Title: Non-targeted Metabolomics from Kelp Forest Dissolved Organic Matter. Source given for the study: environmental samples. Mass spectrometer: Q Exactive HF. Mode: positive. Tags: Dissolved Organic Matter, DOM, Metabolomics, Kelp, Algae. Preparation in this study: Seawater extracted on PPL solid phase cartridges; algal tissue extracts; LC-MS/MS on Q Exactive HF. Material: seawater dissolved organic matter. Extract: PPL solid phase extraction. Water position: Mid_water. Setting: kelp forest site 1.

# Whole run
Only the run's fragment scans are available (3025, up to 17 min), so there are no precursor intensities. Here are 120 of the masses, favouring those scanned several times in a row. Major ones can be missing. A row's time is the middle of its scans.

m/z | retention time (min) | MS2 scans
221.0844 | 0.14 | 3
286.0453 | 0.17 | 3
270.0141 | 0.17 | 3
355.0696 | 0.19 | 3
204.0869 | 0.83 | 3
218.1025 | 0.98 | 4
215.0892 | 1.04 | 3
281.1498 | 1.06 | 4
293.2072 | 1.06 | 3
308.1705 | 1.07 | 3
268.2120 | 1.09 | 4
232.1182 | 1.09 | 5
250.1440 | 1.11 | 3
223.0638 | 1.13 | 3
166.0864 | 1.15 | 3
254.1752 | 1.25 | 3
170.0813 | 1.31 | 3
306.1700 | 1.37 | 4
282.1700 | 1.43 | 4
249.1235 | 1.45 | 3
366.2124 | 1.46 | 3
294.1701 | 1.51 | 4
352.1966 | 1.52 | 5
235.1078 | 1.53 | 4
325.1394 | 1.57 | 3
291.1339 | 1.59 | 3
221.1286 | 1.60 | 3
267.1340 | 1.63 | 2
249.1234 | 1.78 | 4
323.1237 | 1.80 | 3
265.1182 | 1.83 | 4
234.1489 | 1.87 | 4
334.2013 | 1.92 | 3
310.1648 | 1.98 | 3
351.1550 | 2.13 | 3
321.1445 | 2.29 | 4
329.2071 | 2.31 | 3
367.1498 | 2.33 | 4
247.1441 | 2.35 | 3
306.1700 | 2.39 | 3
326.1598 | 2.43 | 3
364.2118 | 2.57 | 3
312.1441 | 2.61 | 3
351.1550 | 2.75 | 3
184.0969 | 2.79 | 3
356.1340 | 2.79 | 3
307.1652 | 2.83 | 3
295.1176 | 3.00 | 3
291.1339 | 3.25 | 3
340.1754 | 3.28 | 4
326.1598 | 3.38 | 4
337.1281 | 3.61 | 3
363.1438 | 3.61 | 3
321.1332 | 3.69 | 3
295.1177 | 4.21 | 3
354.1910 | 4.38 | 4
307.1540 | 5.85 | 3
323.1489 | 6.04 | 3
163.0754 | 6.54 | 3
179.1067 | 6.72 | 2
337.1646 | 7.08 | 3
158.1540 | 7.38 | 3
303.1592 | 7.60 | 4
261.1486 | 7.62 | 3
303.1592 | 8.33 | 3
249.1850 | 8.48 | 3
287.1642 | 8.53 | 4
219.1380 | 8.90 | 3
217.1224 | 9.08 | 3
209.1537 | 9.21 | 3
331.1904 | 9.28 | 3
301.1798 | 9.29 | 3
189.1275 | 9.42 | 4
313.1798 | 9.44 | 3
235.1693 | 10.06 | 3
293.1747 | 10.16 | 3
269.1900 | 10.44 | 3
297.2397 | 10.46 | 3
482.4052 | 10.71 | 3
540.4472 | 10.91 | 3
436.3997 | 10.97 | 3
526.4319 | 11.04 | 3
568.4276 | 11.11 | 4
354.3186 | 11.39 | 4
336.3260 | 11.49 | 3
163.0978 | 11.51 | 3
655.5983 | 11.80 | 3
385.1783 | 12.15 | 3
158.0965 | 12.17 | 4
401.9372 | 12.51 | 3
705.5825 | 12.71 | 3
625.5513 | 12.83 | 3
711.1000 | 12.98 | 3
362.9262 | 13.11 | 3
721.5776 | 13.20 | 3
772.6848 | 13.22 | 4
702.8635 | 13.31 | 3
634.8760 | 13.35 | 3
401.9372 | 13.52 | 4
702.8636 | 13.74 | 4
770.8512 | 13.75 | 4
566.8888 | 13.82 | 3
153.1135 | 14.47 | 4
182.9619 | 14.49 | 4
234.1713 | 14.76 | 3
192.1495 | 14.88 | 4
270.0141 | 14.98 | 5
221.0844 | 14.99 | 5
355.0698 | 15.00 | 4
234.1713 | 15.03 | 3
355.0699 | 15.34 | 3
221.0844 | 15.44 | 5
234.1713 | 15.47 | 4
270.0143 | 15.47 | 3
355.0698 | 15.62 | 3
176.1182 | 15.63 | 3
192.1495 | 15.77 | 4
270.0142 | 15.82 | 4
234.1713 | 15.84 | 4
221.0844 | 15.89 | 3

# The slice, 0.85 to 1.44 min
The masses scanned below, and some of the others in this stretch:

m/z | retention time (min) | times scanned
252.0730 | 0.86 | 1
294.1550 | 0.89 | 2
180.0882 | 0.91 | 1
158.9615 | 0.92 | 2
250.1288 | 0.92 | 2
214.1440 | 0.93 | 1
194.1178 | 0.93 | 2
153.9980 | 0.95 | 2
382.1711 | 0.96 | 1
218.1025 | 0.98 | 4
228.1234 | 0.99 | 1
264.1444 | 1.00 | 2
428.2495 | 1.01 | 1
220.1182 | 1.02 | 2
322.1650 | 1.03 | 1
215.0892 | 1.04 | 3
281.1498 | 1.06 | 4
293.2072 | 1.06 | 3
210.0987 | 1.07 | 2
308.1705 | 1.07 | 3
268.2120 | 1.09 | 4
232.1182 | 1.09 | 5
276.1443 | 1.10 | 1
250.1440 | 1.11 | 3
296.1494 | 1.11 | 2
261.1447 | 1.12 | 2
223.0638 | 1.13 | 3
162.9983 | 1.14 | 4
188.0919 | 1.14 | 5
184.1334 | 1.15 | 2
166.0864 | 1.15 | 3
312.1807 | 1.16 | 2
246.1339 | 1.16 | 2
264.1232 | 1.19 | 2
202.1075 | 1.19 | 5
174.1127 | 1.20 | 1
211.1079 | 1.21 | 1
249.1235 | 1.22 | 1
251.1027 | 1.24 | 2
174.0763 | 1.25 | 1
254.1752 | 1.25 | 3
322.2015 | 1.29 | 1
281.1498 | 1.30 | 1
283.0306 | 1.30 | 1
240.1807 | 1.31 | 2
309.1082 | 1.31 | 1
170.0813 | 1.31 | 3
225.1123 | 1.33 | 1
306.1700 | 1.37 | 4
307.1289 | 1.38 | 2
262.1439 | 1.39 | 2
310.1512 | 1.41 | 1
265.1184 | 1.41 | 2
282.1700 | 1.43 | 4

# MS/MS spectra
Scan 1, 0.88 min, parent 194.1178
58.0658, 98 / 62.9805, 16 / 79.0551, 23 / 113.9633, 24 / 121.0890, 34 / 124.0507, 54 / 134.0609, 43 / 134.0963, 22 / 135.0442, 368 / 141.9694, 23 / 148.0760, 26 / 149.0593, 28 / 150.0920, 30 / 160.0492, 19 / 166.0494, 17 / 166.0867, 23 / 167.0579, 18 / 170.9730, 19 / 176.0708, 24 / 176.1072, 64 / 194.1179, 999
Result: C11H16NO2+; most likely C11H15NO2 as [M+H]+. No structure assigned. Estimated probability 0.88.
Chance of each structure for C11H15NO2 [M+H]+:
- 1,3-Benzodioxolylbutanamine, CCC(N)Cc1ccc2c(c1)OCO2 0.14
- something else 0.86
Peaks:
- 58.0658 C3H8N+
- 79.0551 C6H7+
- 134.0609 C8H8NO+
- 134.0963 C9H12N+
- 135.0442 C8H7O2+
- 148.0760 C9H10NO+
- 149.0593 C9H9O2+
- 150.0920 C9H12NO+
- 166.0867 C9H12NO2+
- 176.1072 C11H14NO+
- 194.1179 precursor

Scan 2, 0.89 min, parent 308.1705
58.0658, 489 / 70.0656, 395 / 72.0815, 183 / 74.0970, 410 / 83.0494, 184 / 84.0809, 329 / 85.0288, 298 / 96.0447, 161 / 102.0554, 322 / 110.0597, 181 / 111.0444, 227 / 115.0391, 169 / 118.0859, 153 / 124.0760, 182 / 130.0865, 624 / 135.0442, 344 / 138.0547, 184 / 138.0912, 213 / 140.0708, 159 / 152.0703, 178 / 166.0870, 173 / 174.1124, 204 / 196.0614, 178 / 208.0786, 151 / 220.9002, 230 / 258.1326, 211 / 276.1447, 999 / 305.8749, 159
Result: Ion formula probably C13H26NO7+. Estimated probability 0.82.
Peaks:
- 58.0658 C3H8N+
- 70.0656 C4H8N+
- 72.0815 C4H10N+
- 74.0970 C4H12N+
- 83.0494 C5H7O+
- 84.0809 C5H10N+
- 85.0288 C4H5O2+
- 96.0447 C5H6NO+
- 102.0554 C4H8NO2+
- 110.0597 C6H8NO+
- 111.0444 C6H7O2+
- 115.0391 C5H7O3+
- 118.0859 C5H12NO2+
- 124.0760 C7H10NO+
- 130.0865 C6H12NO2+
- 135.0442 C8H7O2+
- 138.0547 C7H8NO2+
- 138.0912 C8H12NO+
- 140.0708 C7H10NO2+
- 152.0703 C8H10NO2+
- 166.0870 C9H12NO2+
- 174.1124 C8H16NO3+
- 276.1447 C12H22NO6+

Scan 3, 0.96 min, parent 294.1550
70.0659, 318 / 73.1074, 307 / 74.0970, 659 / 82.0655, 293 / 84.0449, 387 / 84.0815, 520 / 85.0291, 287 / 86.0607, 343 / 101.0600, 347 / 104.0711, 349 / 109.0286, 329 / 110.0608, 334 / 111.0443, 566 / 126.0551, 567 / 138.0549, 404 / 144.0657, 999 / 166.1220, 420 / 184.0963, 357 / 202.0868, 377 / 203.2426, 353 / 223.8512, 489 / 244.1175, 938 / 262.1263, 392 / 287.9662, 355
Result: Ion formula probably C12H24NO7+. A better scan would help confirm this. Estimated probability 0.79.
Chance of each structure for C12H23NO7 [M+H]+:
- CC(=O)NC1C(OCCCCO)OC(CO)C(O)C1O 0.13
- COC1OC(C)C(NC(=O)C(O)CCO)C(O)C1OC 0.07
- CCOCCOC1OC(CO)C(O)C(O)C1NC(C)=O 0.05
- something else 0.75
Peaks:
- 70.0659 C4H8N+
- 74.0970 C4H12N+
- 82.0655 C5H8N+
- 84.0449 C4H6NO+
- 84.0815 C5H10N+
- 85.0291 C4H5O2+
- 86.0607 C4H8NO+
- 101.0600 C5H9O2+
- 104.0711 C4H10NO2+
- 109.0286 C6H5O2+
- 110.0608 C6H8NO+
- 111.0443 C6H7O2+
- 126.0551 C6H8NO2+
- 138.0549 C7H8NO2+
- 144.0657 C6H10NO3+

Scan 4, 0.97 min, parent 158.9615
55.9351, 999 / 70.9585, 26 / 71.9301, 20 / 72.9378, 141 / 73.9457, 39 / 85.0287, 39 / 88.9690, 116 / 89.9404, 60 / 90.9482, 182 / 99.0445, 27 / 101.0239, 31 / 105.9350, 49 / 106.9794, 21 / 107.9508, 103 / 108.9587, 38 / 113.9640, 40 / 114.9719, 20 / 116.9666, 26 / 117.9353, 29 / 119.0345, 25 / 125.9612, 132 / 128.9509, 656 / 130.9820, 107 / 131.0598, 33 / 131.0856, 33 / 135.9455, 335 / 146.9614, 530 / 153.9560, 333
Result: Likely salt cluster ion. Estimated probability 0.80.

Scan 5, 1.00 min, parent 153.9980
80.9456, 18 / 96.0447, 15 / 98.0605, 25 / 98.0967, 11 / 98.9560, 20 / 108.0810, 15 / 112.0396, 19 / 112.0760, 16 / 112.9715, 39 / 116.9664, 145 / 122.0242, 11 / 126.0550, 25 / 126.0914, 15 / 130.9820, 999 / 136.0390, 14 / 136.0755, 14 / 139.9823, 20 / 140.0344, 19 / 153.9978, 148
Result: Likely inorganic or metal-containing ion. Estimated probability 0.80.

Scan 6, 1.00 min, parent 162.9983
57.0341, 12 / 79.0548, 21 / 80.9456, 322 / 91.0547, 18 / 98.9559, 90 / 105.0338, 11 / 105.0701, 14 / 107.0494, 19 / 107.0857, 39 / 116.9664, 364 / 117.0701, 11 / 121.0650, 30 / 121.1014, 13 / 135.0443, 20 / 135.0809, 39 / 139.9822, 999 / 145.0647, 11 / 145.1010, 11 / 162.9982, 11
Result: Likely inorganic or metal-containing ion. Estimated probability 0.80.

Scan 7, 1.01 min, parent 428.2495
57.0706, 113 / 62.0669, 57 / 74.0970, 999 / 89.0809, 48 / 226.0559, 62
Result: By mass alone: 74.0970 C4H12N+. Formula candidates: C18H38NO10+ 0.48.

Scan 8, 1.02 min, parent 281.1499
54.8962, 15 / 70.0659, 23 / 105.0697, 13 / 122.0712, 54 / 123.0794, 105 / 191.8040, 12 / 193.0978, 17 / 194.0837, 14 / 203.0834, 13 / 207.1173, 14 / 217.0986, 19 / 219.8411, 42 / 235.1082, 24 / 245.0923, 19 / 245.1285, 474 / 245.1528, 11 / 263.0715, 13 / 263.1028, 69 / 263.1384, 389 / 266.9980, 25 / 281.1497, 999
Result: Ion formula C14H21N2O4+; adduct and structure open.

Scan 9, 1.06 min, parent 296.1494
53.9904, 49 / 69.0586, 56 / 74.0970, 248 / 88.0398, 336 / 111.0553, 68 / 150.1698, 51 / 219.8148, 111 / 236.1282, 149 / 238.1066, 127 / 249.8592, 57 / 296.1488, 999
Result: C15H22NO5+; most likely C15H21NO5 as [M+H]+. No structure assigned. A better scan would help confirm this. Estimated probability 0.70.
Peaks:
- 74.0970 C4H12N+
- 88.0398 C3H6NO2+
- 236.1282 C13H18NO3+
- 296.1488 precursor

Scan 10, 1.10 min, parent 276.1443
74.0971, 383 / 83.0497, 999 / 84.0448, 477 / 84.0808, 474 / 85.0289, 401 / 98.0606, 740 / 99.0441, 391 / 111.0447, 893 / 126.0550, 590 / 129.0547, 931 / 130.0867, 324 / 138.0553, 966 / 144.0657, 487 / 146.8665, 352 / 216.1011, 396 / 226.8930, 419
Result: Ion formula probably C12H22NO6+. Estimated probability 0.71.
Chance of each structure for C12H21NO6 [M+H]+:
- CC(=O)NC1C(OC2CCC2)OC(CO)C(O)C1O 0.37
- C=CCOC1C(O)C(CO)OC(OC)C1NC(C)=O 0.13
- something else 0.50
Peaks:
- 74.0971 C4H12N+
- 83.0497 C5H7O+
- 84.0448 C4H6NO+
- 84.0808 C5H10N+
- 85.0289 C4H5O2+
- 98.0606 C5H8NO+
- 99.0441 C5H7O2+
- 111.0447 C6H7O2+
- 126.0550 C6H8NO2+
- 129.0547 C6H9O3+
- 130.0867 C6H12NO2+
- 138.0553 C7H8NO2+
- 144.0657 C6H10NO3+

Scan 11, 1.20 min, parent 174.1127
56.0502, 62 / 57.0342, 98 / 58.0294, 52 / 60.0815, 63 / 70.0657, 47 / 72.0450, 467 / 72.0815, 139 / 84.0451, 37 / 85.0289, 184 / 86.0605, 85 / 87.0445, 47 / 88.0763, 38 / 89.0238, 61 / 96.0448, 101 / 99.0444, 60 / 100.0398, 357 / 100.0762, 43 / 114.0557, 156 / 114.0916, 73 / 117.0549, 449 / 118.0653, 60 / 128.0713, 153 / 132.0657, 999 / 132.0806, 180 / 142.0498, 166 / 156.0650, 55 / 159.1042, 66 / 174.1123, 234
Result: C8H16NO3+; most likely C8H15NO3 as [M+H]+. No structure assigned. Estimated probability 0.85.
Peaks:
- 56.0502 C3H6N+
- 57.0342 C3H5O+
- 58.0294 C2H4NO+
- 60.0815 C3H10N+
- 70.0657 C4H8N+
- 72.0450 C3H6NO+
- 72.0815 C4H10N+
- 85.0289 C4H5O2+
- 86.0605 C4H8NO+
- 87.0445 C4H7O2+
- 89.0238 C3H5O3+
- 96.0448 C5H6NO+
- 99.0444 C5H7O2+
- 100.0398 C4H6NO2+
- 100.0762 C5H10NO+
- 114.0557 C5H8NO2+
- 114.0916 C6H12NO+
- 117.0549 C5H9O3+
- 128.0713 C6H10NO2+
- 132.0657 C5H10NO3+
- 174.1123 precursor

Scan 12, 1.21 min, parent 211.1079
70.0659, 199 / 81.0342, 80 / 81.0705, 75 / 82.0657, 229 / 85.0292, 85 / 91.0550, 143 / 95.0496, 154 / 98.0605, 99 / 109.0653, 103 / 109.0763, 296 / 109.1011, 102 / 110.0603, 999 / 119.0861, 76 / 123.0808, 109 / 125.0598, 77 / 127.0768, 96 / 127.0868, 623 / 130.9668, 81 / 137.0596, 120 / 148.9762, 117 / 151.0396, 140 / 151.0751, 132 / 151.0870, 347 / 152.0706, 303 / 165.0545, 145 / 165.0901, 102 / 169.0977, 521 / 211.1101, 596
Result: Losses from the precursor: C2H2O to 169.0977, C2H4O2 to 151.0870, C5H7NO3 to 82.0657. By mass alone: 169.0977 C8H13N2O2+, 152.0706 C8H10NO2+, 151.0870 C8H11N2O+, 127.0868 C6H11N2O+, 125.0598 C7H9O2+, 123.0808 C8H11O+, 110.0603 C6H8NO+, 109.1011 C8H13+, 109.0763 C6H9N2+, 109.0653 C7H9O+, 98.0605 C5H8NO+, 95.0496 C6H7O+, 91.0550 C7H7+, 85.0292 C4H5O2+, 82.0657 C5H8N+, 81.0705 C6H9+, 81.0342 C5H5O+. Formula candidates: C10H15N2O3+ 0.45.

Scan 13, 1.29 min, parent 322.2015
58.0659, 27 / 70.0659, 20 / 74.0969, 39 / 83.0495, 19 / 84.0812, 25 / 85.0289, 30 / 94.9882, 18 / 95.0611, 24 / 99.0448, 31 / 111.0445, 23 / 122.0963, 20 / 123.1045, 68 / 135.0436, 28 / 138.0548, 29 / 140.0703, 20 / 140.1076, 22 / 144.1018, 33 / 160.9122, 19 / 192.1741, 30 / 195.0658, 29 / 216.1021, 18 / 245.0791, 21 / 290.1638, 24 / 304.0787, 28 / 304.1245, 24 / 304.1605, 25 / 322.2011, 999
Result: Ion formula probably C18H28NO4+. Estimated probability 0.81.
Peaks:
- 58.0659 C3H8N+
- 70.0659 C4H8N+
- 74.0969 C4H12N+
- 83.0495 C5H7O+
- 84.0812 C5H10N+
- 85.0289 C4H5O2+
- 99.0448 C5H7O2+
- 111.0445 C6H7O2+
- 122.0963 C8H12N+
- 135.0436 C8H7O2+
- 138.0548 C7H8NO2+
- 140.0703 C7H10NO2+
- 140.1076 C8H14NO+
- 144.1018 C7H14NO2+
- 195.0658 C10H11O4+
- 322.2011 precursor

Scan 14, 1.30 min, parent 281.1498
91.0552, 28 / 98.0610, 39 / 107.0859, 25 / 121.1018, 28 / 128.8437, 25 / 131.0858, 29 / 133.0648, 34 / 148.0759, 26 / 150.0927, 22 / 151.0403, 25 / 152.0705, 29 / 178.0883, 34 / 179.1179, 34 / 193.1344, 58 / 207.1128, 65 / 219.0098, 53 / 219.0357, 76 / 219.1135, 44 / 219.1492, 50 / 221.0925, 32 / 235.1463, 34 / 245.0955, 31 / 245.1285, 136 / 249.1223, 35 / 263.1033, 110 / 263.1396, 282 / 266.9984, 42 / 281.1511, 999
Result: C14H21N2O4+; most likely C14H20N2O4 as [M+H]+. No structure assigned. Estimated probability 0.79.
Peaks:
- 91.0552 C7H7+
- 98.0610 C5H8NO+
- 107.0859 C8H11+
- 121.1018 C9H13+
- 131.0858 C10H11+
- 133.0648 C9H9O+
- 148.0759 C9H10NO+
- 150.0927 C9H12NO+
- 151.0403 C8H7O3+
- 152.0705 C8H10NO2+
- 179.1179 C10H15N2O+
- 193.1344 C11H17N2O+
- 207.1128 C11H15N2O2+
- 219.1135 C12H15N2O2+
- 219.1492 C13H19N2O+
- 221.0925 C11H13N2O3+
- 245.1285 C14H17N2O2+
- 263.1396 C14H19N2O3+
- 281.1511 precursor

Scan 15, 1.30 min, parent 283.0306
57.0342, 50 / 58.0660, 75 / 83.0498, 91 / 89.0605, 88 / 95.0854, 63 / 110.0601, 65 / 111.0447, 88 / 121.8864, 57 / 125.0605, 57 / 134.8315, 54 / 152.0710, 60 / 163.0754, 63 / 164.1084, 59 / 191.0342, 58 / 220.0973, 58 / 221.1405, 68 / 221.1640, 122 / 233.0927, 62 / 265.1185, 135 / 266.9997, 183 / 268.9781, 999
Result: Likely inorganic or metal-containing ion. A better scan would help confirm this. Estimated probability 0.78.

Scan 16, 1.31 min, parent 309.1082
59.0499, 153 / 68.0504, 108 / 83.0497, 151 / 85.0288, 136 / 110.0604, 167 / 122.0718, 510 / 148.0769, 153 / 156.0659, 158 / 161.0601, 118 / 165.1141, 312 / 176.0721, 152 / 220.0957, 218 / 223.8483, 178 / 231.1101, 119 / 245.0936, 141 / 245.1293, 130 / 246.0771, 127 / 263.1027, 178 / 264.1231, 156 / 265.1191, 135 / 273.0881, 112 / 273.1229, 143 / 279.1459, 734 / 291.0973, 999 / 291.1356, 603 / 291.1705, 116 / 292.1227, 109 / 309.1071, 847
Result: C14H17N2O6+; most likely C14H16N2O6 as [M+H]+. No structure assigned.

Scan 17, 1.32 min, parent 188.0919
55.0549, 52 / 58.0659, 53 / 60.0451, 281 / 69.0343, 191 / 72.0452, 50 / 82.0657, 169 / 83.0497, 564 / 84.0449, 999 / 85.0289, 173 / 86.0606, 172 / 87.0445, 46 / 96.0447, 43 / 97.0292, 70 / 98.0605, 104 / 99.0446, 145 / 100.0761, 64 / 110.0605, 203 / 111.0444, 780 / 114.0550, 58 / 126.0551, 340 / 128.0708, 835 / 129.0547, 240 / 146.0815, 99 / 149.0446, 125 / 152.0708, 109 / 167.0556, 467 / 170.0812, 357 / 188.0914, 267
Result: Ion formula C8H14NO4+; adduct and structure open. Estimated probability 1.00. Likely class: Organooxygen compounds.
Peaks:
- 55.0549 C4H7+
- 58.0659 C3H8N+
- 60.0451 C2H6NO+
- 69.0343 C4H5O+
- 72.0452 C3H6NO+
- 82.0657 C5H8N+
- 83.0497 C5H7O+
- 84.0449 C4H6NO+
- 85.0289 C4H5O2+
- 86.0606 C4H8NO+
- 87.0445 C4H7O2+
- 96.0447 C5H6NO+
- 97.0292 C5H5O2+
- 98.0605 C5H8NO+
- 99.0446 C5H7O2+
- 100.0761 C5H10NO+
- 110.0605 C6H8NO+
- 111.0444 C6H7O2+
- 114.0550 C5H8NO2+
- 126.0551 C6H8NO2+
- 128.0708 C6H10NO2+
- 129.0547 C6H9O3+
- 146.0815 C6H12NO3+
- 152.0708 C8H10NO2+
- 170.0812 C8H12NO3+
- 188.0914 precursor

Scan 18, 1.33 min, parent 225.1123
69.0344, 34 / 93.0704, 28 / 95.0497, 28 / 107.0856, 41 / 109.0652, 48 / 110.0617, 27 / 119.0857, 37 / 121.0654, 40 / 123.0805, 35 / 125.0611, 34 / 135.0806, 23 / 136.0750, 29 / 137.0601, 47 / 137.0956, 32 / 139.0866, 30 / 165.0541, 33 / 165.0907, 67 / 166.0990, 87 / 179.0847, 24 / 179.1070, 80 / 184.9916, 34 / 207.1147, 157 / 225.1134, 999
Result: Ion formula C12H17O4+; adduct and structure open. Estimated probability 0.93.
Chance of each structure for C12H16O4 [M+H]+:
- CC(=O)OC1CC2C(=O)C(=O)C1(C)C2(C)C 0.06
- 2-(2-methoxy-4-propylphenoxy)acetic acid, CCCc1ccc(OCC(=O)O)c(OC)c1 0.04
- something else 0.90
Peaks:
- 69.0344 C4H5O+
- 93.0704 C7H9+
- 95.0497 C6H7O+
- 107.0856 C8H11+
- 109.0652 C7H9O+
- 119.0857 C9H11+
- 121.0654 C8H9O+
- 123.0805 C8H11O+
- 135.0806 C9H11O+
- 137.0601 C8H9O2+
- 137.0956 C9H13O+
- 165.0541 C9H9O3+
- 165.0907 C10H13O2+
- 166.0990 C10H14O2+•
- 179.1070 C11H15O2+
- 225.1134 precursor

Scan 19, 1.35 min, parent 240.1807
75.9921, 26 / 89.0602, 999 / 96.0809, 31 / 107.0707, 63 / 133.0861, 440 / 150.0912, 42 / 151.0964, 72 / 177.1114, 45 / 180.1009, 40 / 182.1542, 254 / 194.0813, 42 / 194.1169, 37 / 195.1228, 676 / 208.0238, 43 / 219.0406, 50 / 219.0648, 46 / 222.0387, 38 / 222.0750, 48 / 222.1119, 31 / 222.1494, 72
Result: Ion formula probably C10H26NO5+. Estimated probability 0.55.
Chance of each structure for C10H22O5 [M+NH4]+:
- 3,6,9,12-Tetraoxatetradecan-1-ol, CCOCCOCCOCCOCCO 0.23
- something else 0.77
Peaks:
- 89.0602 C4H9O2+
- 107.0707 C4H11O3+
- 151.0964 C6H15O4+
- 195.1228 C8H19O5+

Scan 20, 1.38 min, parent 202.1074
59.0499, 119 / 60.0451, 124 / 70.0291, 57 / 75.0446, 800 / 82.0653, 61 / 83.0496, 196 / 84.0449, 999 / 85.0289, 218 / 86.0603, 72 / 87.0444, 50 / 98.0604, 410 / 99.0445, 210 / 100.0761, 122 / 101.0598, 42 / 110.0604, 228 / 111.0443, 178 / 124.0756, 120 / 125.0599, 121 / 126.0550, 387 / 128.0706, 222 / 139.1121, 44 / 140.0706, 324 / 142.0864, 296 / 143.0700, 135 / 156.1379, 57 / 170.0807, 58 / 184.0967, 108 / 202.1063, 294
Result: Ion formula C9H16NO4+; adduct and structure open. Estimated probability 1.00.
Peaks:
- 59.0499 C3H7O+
- 60.0451 C2H6NO+
- 70.0291 C3H4NO+
- 75.0446 C3H7O2+
- 82.0653 C5H8N+
- 83.0496 C5H7O+
- 84.0449 C4H6NO+
- 85.0289 C4H5O2+
- 86.0603 C4H8NO+
- 87.0444 C4H7O2+
- 98.0604 C5H8NO+
- 99.0445 C5H7O2+
- 100.0761 C5H10NO+
- 101.0598 C5H9O2+
- 110.0604 C6H8NO+
- 111.0443 C6H7O2+
- 124.0756 C7H10NO+
- 125.0599 C7H9O2+
- 126.0550 C6H8NO2+
- 128.0706 C6H10NO2+
- 140.0706 C7H10NO2+
- 142.0864 C7H12NO2+
- 143.0700 C7H11O3+
- 170.0807 C8H12NO3+
- 184.0967 C9H14NO3+
- 202.1063 precursor

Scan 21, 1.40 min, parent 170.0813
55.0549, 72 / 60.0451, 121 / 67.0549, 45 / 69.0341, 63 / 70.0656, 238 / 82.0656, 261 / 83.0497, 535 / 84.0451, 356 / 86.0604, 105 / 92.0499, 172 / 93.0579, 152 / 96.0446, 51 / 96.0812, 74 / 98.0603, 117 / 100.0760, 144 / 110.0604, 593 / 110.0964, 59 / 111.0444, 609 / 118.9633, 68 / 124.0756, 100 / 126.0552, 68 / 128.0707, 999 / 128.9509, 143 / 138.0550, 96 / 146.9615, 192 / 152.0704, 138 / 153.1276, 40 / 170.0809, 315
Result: Ion formula C8H12NO3+; adduct and structure open. Estimated probability 1.00.
Peaks:
- 55.0549 C4H7+
- 60.0451 C2H6NO+
- 67.0549 C5H7+
- 69.0341 C4H5O+
- 70.0656 C4H8N+
- 82.0656 C5H8N+
- 83.0497 C5H7O+
- 84.0451 C4H6NO+
- 86.0604 C4H8NO+
- 92.0499 C6H6N+
- 93.0579 C6H7N+•
- 96.0446 C5H6NO+
- 96.0812 C6H10N+
- 98.0603 C5H8NO+
- 100.0760 C5H10NO+
- 110.0604 C6H8NO+
- 111.0444 C6H7O2+
- 124.0756 C7H10NO+
- 126.0552 C6H8NO2+
- 128.0707 C6H10NO2+
- 138.0550 C7H8NO2+
- 152.0704 C8H10NO2+
- 170.0809 precursor

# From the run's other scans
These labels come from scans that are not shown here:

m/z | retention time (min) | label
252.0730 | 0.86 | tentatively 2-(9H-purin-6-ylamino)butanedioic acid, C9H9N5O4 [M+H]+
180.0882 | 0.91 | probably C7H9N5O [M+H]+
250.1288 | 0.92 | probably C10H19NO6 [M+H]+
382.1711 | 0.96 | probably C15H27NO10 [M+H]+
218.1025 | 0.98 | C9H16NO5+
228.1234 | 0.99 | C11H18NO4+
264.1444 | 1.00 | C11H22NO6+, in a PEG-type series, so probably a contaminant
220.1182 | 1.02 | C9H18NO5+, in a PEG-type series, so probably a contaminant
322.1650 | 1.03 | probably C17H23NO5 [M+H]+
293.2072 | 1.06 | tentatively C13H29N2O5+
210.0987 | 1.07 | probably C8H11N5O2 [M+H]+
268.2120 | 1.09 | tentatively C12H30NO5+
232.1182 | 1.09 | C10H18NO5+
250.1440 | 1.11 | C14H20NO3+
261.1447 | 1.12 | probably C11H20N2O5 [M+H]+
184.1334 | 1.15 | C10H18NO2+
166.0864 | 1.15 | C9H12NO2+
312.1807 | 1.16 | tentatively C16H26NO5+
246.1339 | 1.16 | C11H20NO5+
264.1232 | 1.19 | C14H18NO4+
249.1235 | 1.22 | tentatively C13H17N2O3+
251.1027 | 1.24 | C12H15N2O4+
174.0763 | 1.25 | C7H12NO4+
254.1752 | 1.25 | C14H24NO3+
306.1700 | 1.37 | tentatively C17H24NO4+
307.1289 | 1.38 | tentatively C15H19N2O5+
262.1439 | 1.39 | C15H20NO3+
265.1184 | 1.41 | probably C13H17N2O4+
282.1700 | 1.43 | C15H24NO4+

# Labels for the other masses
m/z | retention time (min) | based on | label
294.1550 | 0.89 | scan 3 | tentatively C12H24NO7+
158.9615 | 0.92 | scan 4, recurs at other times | probably a salt cluster ion (perhaps background, or a peak's tail)
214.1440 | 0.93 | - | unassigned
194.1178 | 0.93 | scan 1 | probably C11H15NO2 [M+H]+
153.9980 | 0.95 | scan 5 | probably an inorganic or metal-containing ion
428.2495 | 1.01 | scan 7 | unassigned
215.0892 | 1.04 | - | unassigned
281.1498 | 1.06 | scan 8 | probably C14H21N2O4+
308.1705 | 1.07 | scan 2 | tentatively C13H26NO7+, in a PEG-type series, so probably a contaminant
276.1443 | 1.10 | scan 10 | tentatively C12H22NO6+
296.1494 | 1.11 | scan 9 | probably C15H21NO5 [M+H]+
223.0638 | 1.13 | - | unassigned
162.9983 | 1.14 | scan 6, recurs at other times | probably an inorganic or metal-containing ion (perhaps background, or a peak's tail)
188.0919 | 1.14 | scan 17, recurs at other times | C8H14NO4+ (perhaps background, or a peak's tail)
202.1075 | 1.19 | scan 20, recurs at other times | C9H16NO4+ (perhaps background, or a peak's tail)
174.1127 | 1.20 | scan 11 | probably C8H15NO3 [M+H]+
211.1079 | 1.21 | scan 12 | unassigned
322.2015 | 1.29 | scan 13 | tentatively C18H28NO4+
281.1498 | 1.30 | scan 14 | probably C14H20N2O4 [M+H]+
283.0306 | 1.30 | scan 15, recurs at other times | probably an inorganic or metal-containing ion (perhaps background, or a peak's tail)
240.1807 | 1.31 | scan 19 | tentatively C10H26NO5+, in a PEG-type series, so probably a contaminant
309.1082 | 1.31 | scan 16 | probably C14H16N2O6 [M+H]+
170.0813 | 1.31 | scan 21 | C8H12NO3+
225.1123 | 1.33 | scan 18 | C12H17O4+
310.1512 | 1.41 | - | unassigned